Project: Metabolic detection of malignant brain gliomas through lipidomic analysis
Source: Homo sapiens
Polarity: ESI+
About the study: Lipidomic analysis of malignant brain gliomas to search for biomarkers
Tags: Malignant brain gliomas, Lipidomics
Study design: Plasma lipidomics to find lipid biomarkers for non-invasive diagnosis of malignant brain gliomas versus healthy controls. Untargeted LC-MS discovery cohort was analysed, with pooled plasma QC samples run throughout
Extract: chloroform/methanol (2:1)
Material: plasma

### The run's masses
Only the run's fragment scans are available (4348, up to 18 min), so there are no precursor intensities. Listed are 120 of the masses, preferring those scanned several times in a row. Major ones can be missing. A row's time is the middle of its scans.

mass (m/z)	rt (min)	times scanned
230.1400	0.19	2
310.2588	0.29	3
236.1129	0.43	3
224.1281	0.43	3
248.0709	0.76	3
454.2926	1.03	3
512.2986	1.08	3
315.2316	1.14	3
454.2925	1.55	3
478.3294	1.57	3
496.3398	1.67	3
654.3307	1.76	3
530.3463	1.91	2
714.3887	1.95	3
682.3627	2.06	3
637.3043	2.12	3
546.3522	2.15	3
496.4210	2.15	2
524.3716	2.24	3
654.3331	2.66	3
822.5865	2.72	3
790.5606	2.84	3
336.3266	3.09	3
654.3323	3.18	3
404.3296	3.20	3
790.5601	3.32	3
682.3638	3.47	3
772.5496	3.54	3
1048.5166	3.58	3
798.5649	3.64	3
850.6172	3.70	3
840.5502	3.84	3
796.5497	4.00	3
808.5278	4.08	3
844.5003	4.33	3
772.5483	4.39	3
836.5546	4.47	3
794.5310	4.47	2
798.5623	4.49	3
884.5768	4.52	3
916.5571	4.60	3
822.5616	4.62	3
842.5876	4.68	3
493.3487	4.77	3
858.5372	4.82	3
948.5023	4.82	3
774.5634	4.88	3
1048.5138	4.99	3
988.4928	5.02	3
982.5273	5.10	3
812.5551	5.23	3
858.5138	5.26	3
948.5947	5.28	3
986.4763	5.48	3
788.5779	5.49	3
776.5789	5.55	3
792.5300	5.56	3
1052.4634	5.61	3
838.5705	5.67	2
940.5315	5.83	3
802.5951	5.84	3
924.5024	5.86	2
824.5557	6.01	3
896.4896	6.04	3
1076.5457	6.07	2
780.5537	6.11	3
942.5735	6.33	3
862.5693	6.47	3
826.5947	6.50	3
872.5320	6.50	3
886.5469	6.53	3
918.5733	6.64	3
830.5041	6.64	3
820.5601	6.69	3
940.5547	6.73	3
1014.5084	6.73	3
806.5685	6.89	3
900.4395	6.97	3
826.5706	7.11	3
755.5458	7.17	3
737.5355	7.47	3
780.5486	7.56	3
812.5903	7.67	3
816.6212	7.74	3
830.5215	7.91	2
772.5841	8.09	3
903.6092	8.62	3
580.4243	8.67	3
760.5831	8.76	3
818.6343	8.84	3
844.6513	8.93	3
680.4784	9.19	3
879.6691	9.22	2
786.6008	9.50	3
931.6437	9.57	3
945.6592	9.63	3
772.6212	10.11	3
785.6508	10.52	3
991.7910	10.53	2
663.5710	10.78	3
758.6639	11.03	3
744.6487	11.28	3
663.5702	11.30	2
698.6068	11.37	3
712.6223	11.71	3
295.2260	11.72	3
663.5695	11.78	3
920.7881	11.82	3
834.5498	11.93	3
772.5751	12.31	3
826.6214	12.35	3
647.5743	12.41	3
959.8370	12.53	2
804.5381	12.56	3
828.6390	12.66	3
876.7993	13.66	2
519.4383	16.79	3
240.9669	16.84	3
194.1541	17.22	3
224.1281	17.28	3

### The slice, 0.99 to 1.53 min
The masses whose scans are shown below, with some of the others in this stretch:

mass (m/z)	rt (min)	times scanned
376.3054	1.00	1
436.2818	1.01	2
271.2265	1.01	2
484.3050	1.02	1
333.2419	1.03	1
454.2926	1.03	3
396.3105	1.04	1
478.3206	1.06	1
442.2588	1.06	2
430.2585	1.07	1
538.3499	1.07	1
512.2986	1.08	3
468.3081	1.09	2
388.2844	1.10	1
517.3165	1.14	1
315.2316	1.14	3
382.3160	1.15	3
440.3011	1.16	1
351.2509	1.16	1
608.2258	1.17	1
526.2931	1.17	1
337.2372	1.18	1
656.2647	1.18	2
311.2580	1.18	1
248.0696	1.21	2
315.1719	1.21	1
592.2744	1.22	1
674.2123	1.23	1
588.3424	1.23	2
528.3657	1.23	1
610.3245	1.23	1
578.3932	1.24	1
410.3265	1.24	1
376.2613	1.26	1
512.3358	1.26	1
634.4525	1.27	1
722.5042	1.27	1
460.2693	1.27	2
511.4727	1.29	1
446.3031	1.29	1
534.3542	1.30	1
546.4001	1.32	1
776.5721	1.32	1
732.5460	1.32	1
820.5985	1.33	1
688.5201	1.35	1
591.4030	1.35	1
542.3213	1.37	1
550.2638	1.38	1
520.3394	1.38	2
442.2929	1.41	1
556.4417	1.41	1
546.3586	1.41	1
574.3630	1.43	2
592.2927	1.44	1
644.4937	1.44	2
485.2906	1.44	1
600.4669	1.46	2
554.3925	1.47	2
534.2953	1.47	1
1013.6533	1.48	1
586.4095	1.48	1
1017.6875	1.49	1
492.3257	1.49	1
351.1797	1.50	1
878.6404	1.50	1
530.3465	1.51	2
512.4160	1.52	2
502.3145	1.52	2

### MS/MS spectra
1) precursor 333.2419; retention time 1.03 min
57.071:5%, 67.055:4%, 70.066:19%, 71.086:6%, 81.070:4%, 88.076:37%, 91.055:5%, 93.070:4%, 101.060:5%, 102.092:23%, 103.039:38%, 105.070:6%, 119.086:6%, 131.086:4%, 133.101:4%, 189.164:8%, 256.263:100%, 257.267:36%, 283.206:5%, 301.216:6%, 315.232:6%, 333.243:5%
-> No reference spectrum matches. Formula: undetermined. By mass alone: 119.086 C9H11+, 105.070 C8H9+, 103.039 C4H7O3+, 91.055 C7H7+, 88.076 C4H10NO+, 71.086 C5H11+, 70.066 C4H8N+. Possible markers: 70.066 (proline immonium).

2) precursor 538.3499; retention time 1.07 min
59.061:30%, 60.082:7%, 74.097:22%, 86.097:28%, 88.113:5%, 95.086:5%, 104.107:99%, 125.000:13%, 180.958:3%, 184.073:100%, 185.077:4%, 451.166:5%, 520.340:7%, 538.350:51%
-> Probably LPC 18:1;O, C26H52NO8P, as [M+H]+. Confidence 0.88.
Peak formulas, by exact mass: 538.350 = C26H53NO8P+ (precursor); 520.340 = C26H51NO7P+ (H2O lost); 125.000 = C2H6O4P+; 104.107 = C5H14NO+; 95.086 = C7H11+; 88.113 = C5H14N+; 86.097 = C5H12N+; 74.097 = C4H12N+; 60.082 = C3H10N+

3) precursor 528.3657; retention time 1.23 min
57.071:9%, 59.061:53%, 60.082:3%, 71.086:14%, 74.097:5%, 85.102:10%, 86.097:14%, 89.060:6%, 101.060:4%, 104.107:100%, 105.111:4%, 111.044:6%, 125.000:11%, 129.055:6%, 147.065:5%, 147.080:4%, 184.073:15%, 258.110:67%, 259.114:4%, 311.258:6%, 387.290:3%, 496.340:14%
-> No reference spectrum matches. Formula: undetermined. Neutral losses: CH4O to 496.340. By mass alone: 104.107 C5H14NO+, 89.060 C4H9O2+, 86.097 C5H12N+, 85.102 C6H13+, 71.086 C5H11+, 59.061 C2H7N2+, 57.071 C4H9+. Possible markers: 104.107 (choline).

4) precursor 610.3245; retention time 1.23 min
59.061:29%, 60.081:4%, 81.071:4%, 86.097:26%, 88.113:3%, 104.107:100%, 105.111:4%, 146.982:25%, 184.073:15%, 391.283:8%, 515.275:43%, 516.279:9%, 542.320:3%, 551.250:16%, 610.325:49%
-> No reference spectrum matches. Formula: undetermined. By mass alone: 104.107 C5H14NO+, 86.097 C5H12N+, 59.061 C2H7N2+. Possible markers: 104.107 (choline).

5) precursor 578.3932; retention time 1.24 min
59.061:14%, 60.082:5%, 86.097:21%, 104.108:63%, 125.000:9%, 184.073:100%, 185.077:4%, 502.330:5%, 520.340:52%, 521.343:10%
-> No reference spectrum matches. Formula: undetermined. By mass alone: 104.108 C5H14NO+, 86.097 C5H12N+, 60.082 C3H10N+, 59.061 C2H7N2+. Possible markers: 104.108 (choline).

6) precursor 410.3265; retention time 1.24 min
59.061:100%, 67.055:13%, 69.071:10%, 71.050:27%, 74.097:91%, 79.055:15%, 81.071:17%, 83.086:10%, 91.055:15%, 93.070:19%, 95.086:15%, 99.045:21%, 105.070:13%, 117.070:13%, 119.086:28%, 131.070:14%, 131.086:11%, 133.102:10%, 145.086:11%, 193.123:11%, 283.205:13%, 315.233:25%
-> Best ion formula, uncertain: C24H44NO4+. This ion alone may not settle the call. Confidence 0.69.
Peak formulas, by exact mass: 315.233 = C21H31O2+; 193.123 = C12H17O2+; 145.086 = C7H13O3+; 133.102 = C10H13+; 131.086 = C10H11+; 131.070 = C6H11O3+; 119.086 = C9H11+; 117.070 = C9H9+; 105.070 = C8H9+; 99.045 = C5H7O2+; 95.086 = C7H11+; 93.070 = C7H9+; 91.055 = C7H7+; 83.086 = C6H11+; 81.071 = C6H9+; 79.055 = C6H7+; 74.097 = C4H12N+; 71.050 = C4H7O+; 69.071 = C5H9+; 67.055 = C5H7+

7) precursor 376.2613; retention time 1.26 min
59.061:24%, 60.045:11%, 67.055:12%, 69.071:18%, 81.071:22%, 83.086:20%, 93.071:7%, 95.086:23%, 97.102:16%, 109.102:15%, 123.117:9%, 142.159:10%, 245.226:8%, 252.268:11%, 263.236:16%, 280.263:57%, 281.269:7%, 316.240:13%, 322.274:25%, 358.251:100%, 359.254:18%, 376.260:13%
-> Best ion formula, uncertain: C20H39ClNO3+. Confidence 0.54.
Peak formulas, by exact mass: 376.260 = C20H39ClNO3+ (precursor); 358.251 = C20H37ClNO2+ (H2O lost); 322.274 = C20H36NO2+; 316.240 = C18H35ClNO+ (C2H4O2 lost); 280.263 = C18H34NO+ (C2H5ClO2 lost); 263.236 = C18H31O+; 252.268 = C17H34N+; 245.226 = C18H29+; 142.159 = C9H20N+; 123.117 = C9H15+; 109.102 = C8H13+; 97.102 = C7H13+; 95.086 = C7H11+; 93.071 = C7H9+; 83.086 = C6H11+; 81.071 = C6H9+; 69.071 = C5H9+; 67.055 = C5H7+; 60.045 = C2H6NO+

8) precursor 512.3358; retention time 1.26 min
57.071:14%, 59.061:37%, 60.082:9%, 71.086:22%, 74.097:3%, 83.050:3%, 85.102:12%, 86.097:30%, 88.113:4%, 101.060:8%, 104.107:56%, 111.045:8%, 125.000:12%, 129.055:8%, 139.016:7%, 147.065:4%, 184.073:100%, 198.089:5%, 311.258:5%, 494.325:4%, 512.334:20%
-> Tentatively the lipid LPC 16:0;O (C24H50NO8P, [M+H]+). Confidence 0.92.
Peak formulas, by exact mass: 512.334 = C24H51NO8P+ (precursor); 311.258 = C19H35O3+; 198.089 = C6H17NO4P+; 147.065 = C6H11O4+; 139.016 = C3H8O4P+; 129.055 = C6H9O3+; 125.000 = C2H6O4P+; 111.045 = C6H7O2+; 104.107 = C5H14NO+; 101.060 = C5H9O2+; 88.113 = C5H14N+; 86.097 = C5H12N+; 85.102 = C6H13+; 71.086 = C5H11+; 60.082 = C3H10N+; 57.071 = C4H9+

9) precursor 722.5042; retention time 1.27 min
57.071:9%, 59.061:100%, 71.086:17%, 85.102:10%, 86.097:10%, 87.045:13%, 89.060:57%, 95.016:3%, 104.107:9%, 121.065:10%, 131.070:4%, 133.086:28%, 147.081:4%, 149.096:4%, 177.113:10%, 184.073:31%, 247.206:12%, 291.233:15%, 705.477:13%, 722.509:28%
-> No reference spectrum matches. Formula: undetermined. By mass alone: 104.107 C5H14NO+, 89.060 C4H9O2+, 87.045 C4H7O2+, 86.097 C5H12N+, 85.102 C6H13+, 71.086 C5H11+, 59.061 C2H7N2+, 57.071 C4H9+. Possible markers: 89.060 (polyethylene glycol unit).

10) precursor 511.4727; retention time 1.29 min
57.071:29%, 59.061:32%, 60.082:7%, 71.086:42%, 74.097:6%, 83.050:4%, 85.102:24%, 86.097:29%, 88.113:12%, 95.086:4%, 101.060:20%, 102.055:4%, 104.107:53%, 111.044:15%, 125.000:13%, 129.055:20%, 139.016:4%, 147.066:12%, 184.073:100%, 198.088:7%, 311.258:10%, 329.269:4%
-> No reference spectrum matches. Formula: undetermined. By mass alone: 104.107 C5H14NO+, 88.113 C5H14N+, 86.097 C5H12N+, 85.102 C6H13+, 74.097 C4H12N+, 71.086 C5H11+, 60.082 C3H10N+, 59.061 C2H7N2+, 57.071 C4H9+. Possible markers: 104.107 (choline).

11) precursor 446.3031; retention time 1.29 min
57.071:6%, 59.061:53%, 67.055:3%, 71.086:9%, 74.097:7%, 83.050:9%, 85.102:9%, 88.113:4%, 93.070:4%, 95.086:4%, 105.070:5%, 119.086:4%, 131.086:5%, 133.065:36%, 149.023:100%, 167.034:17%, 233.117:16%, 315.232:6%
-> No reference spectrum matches. Formula: undetermined. By mass alone: 85.102 C6H13+, 74.097 C4H12N+, 71.086 C5H11+, 59.061 C2H7N2+, 57.071 C4H9+.

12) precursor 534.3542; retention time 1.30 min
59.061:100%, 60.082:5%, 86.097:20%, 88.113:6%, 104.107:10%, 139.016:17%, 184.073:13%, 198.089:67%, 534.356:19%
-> Best ion formula, uncertain: C27H53NO7P+. Confidence 0.61.
Peak formulas, by exact mass: 534.356 = C27H53NO7P+ (precursor); 198.089 = C6H17NO4P+; 139.016 = C3H8O4P+; 104.107 = C5H14NO+; 88.113 = C5H14N+; 86.097 = C5H12N+; 60.082 = C3H10N+

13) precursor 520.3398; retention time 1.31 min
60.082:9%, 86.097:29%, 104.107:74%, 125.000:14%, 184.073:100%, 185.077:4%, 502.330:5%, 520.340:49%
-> [M+H]+ of LPC 18:2, C26H50NO7P (rule-based lipid annotation).
Peak formulas, by exact mass: 520.340 = C26H51NO7P+ (precursor); 502.330 = C26H49NO6P+ (H2O lost); 125.000 = C2H6O4P+; 104.107 = C5H14NO+; 86.097 = C5H12N+; 60.082 = C3H10N+

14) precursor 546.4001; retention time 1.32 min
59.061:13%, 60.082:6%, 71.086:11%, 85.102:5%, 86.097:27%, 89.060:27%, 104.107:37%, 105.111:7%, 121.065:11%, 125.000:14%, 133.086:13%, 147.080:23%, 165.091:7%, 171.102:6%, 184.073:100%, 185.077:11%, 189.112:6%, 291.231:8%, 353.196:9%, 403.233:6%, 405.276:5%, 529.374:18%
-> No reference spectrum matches. Formula: undetermined. Neutral losses: NH3 to 529.374. By mass alone: 104.107 C5H14NO+, 89.060 C4H9O2+, 86.097 C5H12N+, 85.102 C6H13+, 71.086 C5H11+, 60.082 C3H10N+, 59.061 C2H7N2+. Possible markers: 104.107 (choline), 89.060 (polyethylene glycol unit).

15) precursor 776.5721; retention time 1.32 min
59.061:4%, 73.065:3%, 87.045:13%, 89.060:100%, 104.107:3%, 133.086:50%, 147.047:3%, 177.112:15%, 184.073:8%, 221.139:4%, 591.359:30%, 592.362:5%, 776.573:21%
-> Best ion formula, uncertain: C38H82NO14+. Confidence 0.50.
Structure candidates for C38H78O14 [M+NH4]+, most likely first: CCCCCCCCCCCCOCCOCCOCCOCCOCCOCCOCCOCCOCCOCCOCCOCCOCCO: 0.42; something else: 0.58
Peak formulas, by exact mass: 776.573 = C38H82NO14+ (precursor); 591.359 = C26H55O14+; 177.112 = C8H17O4+; 133.086 = C6H13O3+; 89.060 = C4H9O2+; 87.045 = C4H7O2+

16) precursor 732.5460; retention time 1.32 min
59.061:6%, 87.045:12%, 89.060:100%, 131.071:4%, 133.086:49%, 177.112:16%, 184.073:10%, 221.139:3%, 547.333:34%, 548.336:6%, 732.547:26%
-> [M+NH4]+ of C36H74O13; a weak lead is CCCCCCCCCCCCOCCOCCOCCOCCOCCOCCOCCOCCOCCOCCOCCOCCO or something close to it. Confidence 0.57.
Peak formulas, by exact mass: 732.547 = C36H78NO13+ (precursor); 547.333 = C24H51O13+; 177.112 = C8H17O4+; 133.086 = C6H13O3+; 89.060 = C4H9O2+; 87.045 = C4H7O2+

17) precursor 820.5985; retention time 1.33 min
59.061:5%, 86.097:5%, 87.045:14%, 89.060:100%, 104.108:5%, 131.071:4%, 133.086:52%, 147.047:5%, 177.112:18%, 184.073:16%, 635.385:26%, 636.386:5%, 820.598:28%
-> Best ion formula, uncertain: C40H86NO15+. Confidence 0.61.
Structure candidates for C40H82O15 [M+NH4]+, most likely first: CCCCCCCCCCCCOCCOCCOCCOCCOCCOCCOCCOCCOCCOCCOCCOCCOCCOCCO: 0.33; something else: 0.67
Peak formulas, by exact mass: 820.598 = C40H86NO15+ (precursor); 635.385 = C28H59O15+; 177.112 = C8H17O4+; 133.086 = C6H13O3+; 131.071 = C6H11O3+; 89.060 = C4H9O2+; 87.045 = C4H7O2+

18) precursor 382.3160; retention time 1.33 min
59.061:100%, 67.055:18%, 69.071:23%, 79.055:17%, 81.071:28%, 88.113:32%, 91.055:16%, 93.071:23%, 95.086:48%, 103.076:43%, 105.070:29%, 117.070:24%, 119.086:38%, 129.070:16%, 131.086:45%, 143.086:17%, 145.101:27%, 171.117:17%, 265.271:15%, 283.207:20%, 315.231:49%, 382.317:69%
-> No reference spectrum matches. Formula: undetermined. By mass alone: 171.117 C13H15+, 145.101 C11H13+, 143.086 C11H11+, 131.086 C10H11+, 129.070 C10H9+, 119.086 C9H11+, 117.070 C9H9+, 105.070 C8H9+, 95.086 C7H11+, 93.071 C7H9+, 91.055 C7H7+, 88.113 C5H14N+, 81.071 C6H9+, 79.055 C6H7+, 69.071 C5H9+, 67.055 C5H7+, 59.061 C2H7N2+. Possible markers: 91.055 (benzyl or tropylium).

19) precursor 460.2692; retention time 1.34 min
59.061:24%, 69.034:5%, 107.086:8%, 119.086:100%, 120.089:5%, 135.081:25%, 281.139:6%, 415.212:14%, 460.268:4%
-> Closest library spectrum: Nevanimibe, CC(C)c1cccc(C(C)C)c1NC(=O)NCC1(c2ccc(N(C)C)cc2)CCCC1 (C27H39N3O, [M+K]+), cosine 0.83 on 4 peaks; too weak to name it. Formula: undetermined. Neutral losses: C2H7N to 415.212. By mass alone: 119.086 C9H11+, 107.086 C8H11+, 59.061 C2H7N2+.

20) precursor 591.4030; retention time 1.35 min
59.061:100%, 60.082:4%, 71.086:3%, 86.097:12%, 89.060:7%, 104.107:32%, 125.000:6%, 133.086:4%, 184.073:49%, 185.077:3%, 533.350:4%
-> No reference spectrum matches. Formula: undetermined. By mass alone: 104.107 C5H14NO+, 89.060 C4H9O2+, 86.097 C5H12N+, 59.061 C2H7N2+. Possible markers: 104.107 (choline).

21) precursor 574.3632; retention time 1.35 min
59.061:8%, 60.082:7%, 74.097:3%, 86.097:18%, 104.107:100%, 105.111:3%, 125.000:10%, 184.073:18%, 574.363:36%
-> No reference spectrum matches. Formula: undetermined. By mass alone: 104.107 C5H14NO+, 86.097 C5H12N+, 60.082 C3H10N+, 59.061 C2H7N2+. Possible markers: 104.107 (choline).

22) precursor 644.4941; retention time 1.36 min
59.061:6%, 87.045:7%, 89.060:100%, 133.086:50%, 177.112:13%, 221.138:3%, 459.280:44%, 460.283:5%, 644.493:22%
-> Likely formula C32H66O11 ([M+NH4]+, ion C32H70NO11+). Confidence 0.90.
Structure candidates for C32H66O11 [M+NH4]+, most likely first: CCCCCCCCCCCCOCCOCCOCCOCCOCCOCCOCCOCCOCCOCCO: 0.37; CC(C)CC(C)CC(CC(C)C)OCCOCCOCCOCCOCCOCCOCCOCCOCCOCCO: 0.06; CCCCCCCCCCC(C)OCCOCCOCCOCCOCCOCCOCCOCCOCCOCCO (in silico): 0.04; something else: 0.53
Peak formulas, by exact mass: 644.493 = C32H70NO11+ (precursor); 459.280 = C20H43O11+; 177.112 = C8H17O4+; 133.086 = C6H13O3+; 89.060 = C4H9O2+; 87.045 = C4H7O2+

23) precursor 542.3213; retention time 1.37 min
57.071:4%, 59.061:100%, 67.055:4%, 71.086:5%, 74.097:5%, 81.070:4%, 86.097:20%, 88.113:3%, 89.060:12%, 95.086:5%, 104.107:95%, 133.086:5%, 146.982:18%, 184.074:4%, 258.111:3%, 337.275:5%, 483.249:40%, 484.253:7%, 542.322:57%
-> Comes out with scan 13, and the two masses fit one molecule, C26H50NO7P, as [M+H]+ there and [M+Na]+ here. That would make the ion C26H50NNaO7P+.
Peak formulas, by exact mass: 542.322 = C26H50NNaO7P+ (precursor); 483.249 = C23H41NaO7P+ (C3H9N lost); 337.275 = C21H37O3+; 146.982 = C2H5NaO4P+; 104.107 = C5H14NO+; 95.086 = C7H11+; 86.097 = C5H12N+; 74.097 = C4H12N+; 71.086 = C5H11+; 67.055 = C5H7+; 57.071 = C4H9+

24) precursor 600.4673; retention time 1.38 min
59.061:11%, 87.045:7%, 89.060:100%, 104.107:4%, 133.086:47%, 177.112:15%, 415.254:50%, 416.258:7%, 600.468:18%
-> [M+NH4]+ of C30H62O10; probably Polidocanol, CCCCCCCCCCCCOCCOCCOCCOCCOCCOCCOCCOCCOCCO or a near isomer. Confidence 0.72.
Peak formulas, by exact mass: 600.468 = C30H66NO10+ (precursor); 415.254 = C18H39O10+; 177.112 = C8H17O4+; 133.086 = C6H13O3+; 89.060 = C4H9O2+; 87.045 = C4H7O2+

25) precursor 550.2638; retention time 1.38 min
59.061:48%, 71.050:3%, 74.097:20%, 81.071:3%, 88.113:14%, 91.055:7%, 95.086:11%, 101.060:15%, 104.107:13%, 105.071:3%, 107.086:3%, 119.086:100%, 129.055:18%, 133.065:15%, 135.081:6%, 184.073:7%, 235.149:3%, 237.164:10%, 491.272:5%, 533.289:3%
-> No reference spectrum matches. Formula: undetermined. By mass alone: 119.086 C9H11+, 104.107 C5H14NO+, 95.086 C7H11+, 91.055 C7H7+, 88.113 C5H14N+, 74.097 C4H12N+, 59.061 C2H7N2+.

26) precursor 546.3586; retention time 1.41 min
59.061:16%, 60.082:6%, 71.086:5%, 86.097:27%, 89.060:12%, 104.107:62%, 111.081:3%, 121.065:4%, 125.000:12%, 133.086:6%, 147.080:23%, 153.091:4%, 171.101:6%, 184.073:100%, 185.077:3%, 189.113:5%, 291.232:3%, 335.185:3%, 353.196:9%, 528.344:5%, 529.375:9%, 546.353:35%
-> Tentatively the lipid LPC 20:3 (C28H52NO7P, [M+H]+). Confidence 0.59.
Peak formulas, by exact mass: 546.353 = C28H53NO7P+ (precursor); 528.344 = C28H51NO6P+ (H2O lost); 189.113 = C9H17O4+; 171.101 = C9H15O3+; 147.080 = C10H11O+; 125.000 = C2H6O4P+; 104.107 = C5H14NO+; 86.097 = C5H12N+; 71.086 = C5H11+; 60.082 = C3H10N+

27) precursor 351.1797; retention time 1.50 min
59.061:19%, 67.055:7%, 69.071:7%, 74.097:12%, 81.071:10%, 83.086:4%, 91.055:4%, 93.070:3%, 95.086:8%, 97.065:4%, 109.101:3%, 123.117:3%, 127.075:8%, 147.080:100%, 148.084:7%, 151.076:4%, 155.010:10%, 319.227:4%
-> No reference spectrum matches. Formula: undetermined. By mass alone: 95.086 C7H11+, 81.071 C6H9+, 74.097 C4H12N+, 69.071 C5H9+, 67.055 C5H7+, 59.061 C2H7N2+.

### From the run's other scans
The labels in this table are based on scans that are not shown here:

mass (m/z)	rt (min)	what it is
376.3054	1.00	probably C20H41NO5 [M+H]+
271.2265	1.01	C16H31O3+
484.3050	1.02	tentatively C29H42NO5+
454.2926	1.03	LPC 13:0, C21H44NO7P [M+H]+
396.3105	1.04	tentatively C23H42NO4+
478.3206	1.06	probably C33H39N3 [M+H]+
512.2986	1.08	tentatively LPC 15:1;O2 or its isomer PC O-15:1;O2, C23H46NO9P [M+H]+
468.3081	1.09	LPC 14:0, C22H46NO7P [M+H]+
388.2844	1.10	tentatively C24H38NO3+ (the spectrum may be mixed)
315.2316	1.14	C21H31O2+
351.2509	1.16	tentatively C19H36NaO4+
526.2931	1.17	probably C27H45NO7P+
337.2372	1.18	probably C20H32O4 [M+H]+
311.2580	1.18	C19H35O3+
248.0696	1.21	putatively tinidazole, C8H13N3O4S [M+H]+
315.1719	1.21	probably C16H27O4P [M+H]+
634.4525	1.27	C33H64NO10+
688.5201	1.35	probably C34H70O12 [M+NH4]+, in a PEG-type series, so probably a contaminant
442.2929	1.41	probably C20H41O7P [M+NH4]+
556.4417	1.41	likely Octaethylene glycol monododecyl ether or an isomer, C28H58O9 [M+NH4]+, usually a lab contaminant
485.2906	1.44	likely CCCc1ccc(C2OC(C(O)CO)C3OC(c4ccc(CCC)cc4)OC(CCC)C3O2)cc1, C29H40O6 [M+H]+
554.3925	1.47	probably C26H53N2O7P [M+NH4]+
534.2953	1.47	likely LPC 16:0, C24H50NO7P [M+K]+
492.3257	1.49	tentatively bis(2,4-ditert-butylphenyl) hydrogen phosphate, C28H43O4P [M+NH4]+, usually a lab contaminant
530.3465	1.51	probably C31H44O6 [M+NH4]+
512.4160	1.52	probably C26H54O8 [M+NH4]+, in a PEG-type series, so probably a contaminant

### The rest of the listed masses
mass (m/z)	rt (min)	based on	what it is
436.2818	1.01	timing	probably [M+H-H2O]+ of the molecule that gives 454.2926 (LPC 13:0)
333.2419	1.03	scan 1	unknown
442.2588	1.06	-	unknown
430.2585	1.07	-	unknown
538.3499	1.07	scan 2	likely LPC 18:1;O, C26H52NO8P [M+H]+
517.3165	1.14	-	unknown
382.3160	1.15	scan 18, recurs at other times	unknown (perhaps background, or a peak's tail)
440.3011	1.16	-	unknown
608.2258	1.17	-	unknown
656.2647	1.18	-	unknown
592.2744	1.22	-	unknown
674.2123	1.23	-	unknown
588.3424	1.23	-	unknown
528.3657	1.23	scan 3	unknown
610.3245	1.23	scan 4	unknown
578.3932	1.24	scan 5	unknown
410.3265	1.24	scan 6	tentatively C24H44NO4+
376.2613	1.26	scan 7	tentatively C20H39ClNO3+
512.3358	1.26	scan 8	tentatively LPC 16:0;O, C24H50NO8P [M+H]+
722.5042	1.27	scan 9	unknown
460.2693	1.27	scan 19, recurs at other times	unknown (perhaps background, or a peak's tail)
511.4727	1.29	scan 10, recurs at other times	unknown (perhaps background, or a peak's tail)
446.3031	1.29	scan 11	unknown
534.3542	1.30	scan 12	tentatively C27H53NO7P+
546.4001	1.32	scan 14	unknown
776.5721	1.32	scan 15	tentatively C38H82NO14+, in a PEG-type series, so probably a contaminant
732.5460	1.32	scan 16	tentatively CCCCCCCCCCCCOCCOCCOCCOCCOCCOCCOCCOCCOCCOCCOCCOCCO or an isomer, C36H74O13 [M+NH4]+, usually a lab contaminant
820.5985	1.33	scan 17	tentatively C40H86NO15+
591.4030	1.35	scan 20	unknown
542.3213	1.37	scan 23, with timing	probably [M+Na]+ of the molecule that gives 520.3394 (LPC 18:2)
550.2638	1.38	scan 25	unknown
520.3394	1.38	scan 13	LPC 18:2, C26H50NO7P [M+H]+
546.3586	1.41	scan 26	tentatively LPC 20:3, C28H52NO7P [M+H]+
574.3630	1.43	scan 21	unknown
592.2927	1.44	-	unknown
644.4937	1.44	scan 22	probably C32H66O11 [M+NH4]+, in a PEG-type series, so probably a contaminant
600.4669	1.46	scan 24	likely Polidocanol or an isomer, C30H62O10 [M+NH4]+, usually a lab contaminant
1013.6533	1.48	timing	probably [2M+Na]+ of the molecule that gives 534.2953 (likely LPC 16:0)
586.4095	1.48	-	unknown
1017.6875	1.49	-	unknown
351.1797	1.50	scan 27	unknown
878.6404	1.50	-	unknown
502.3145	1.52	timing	probably [M+NH4]+ of the molecule that gives 485.2906 (C29H40O6)

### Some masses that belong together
- At 1.03 min, 2 masses probably come from one molecule, LPC 13:0 (C21H44NO7P): 454.2926 [M+H]+ and 436.2818 [M+H-H2O]+.
- At 1.38 min, 2 masses probably come from one molecule, LPC 18:2 (C26H50NO7P): 520.3394 [M+H]+ and 542.3213 [M+Na]+.
- At 1.44 min, 2 masses probably come from one molecule, likely CCCc1ccc(C2OC(C(O)CO)C3OC(c4ccc(CCC)cc4)OC(CCC)C3O2)cc1 (C29H40O6): 485.2906 [M+H]+ and 502.3145 [M+NH4]+.
- At 1.47 min, 2 masses probably come from one molecule, likely LPC 16:0 (C24H50NO7P): 534.2953 [M+K]+ and 1013.6533 [2M+Na]+.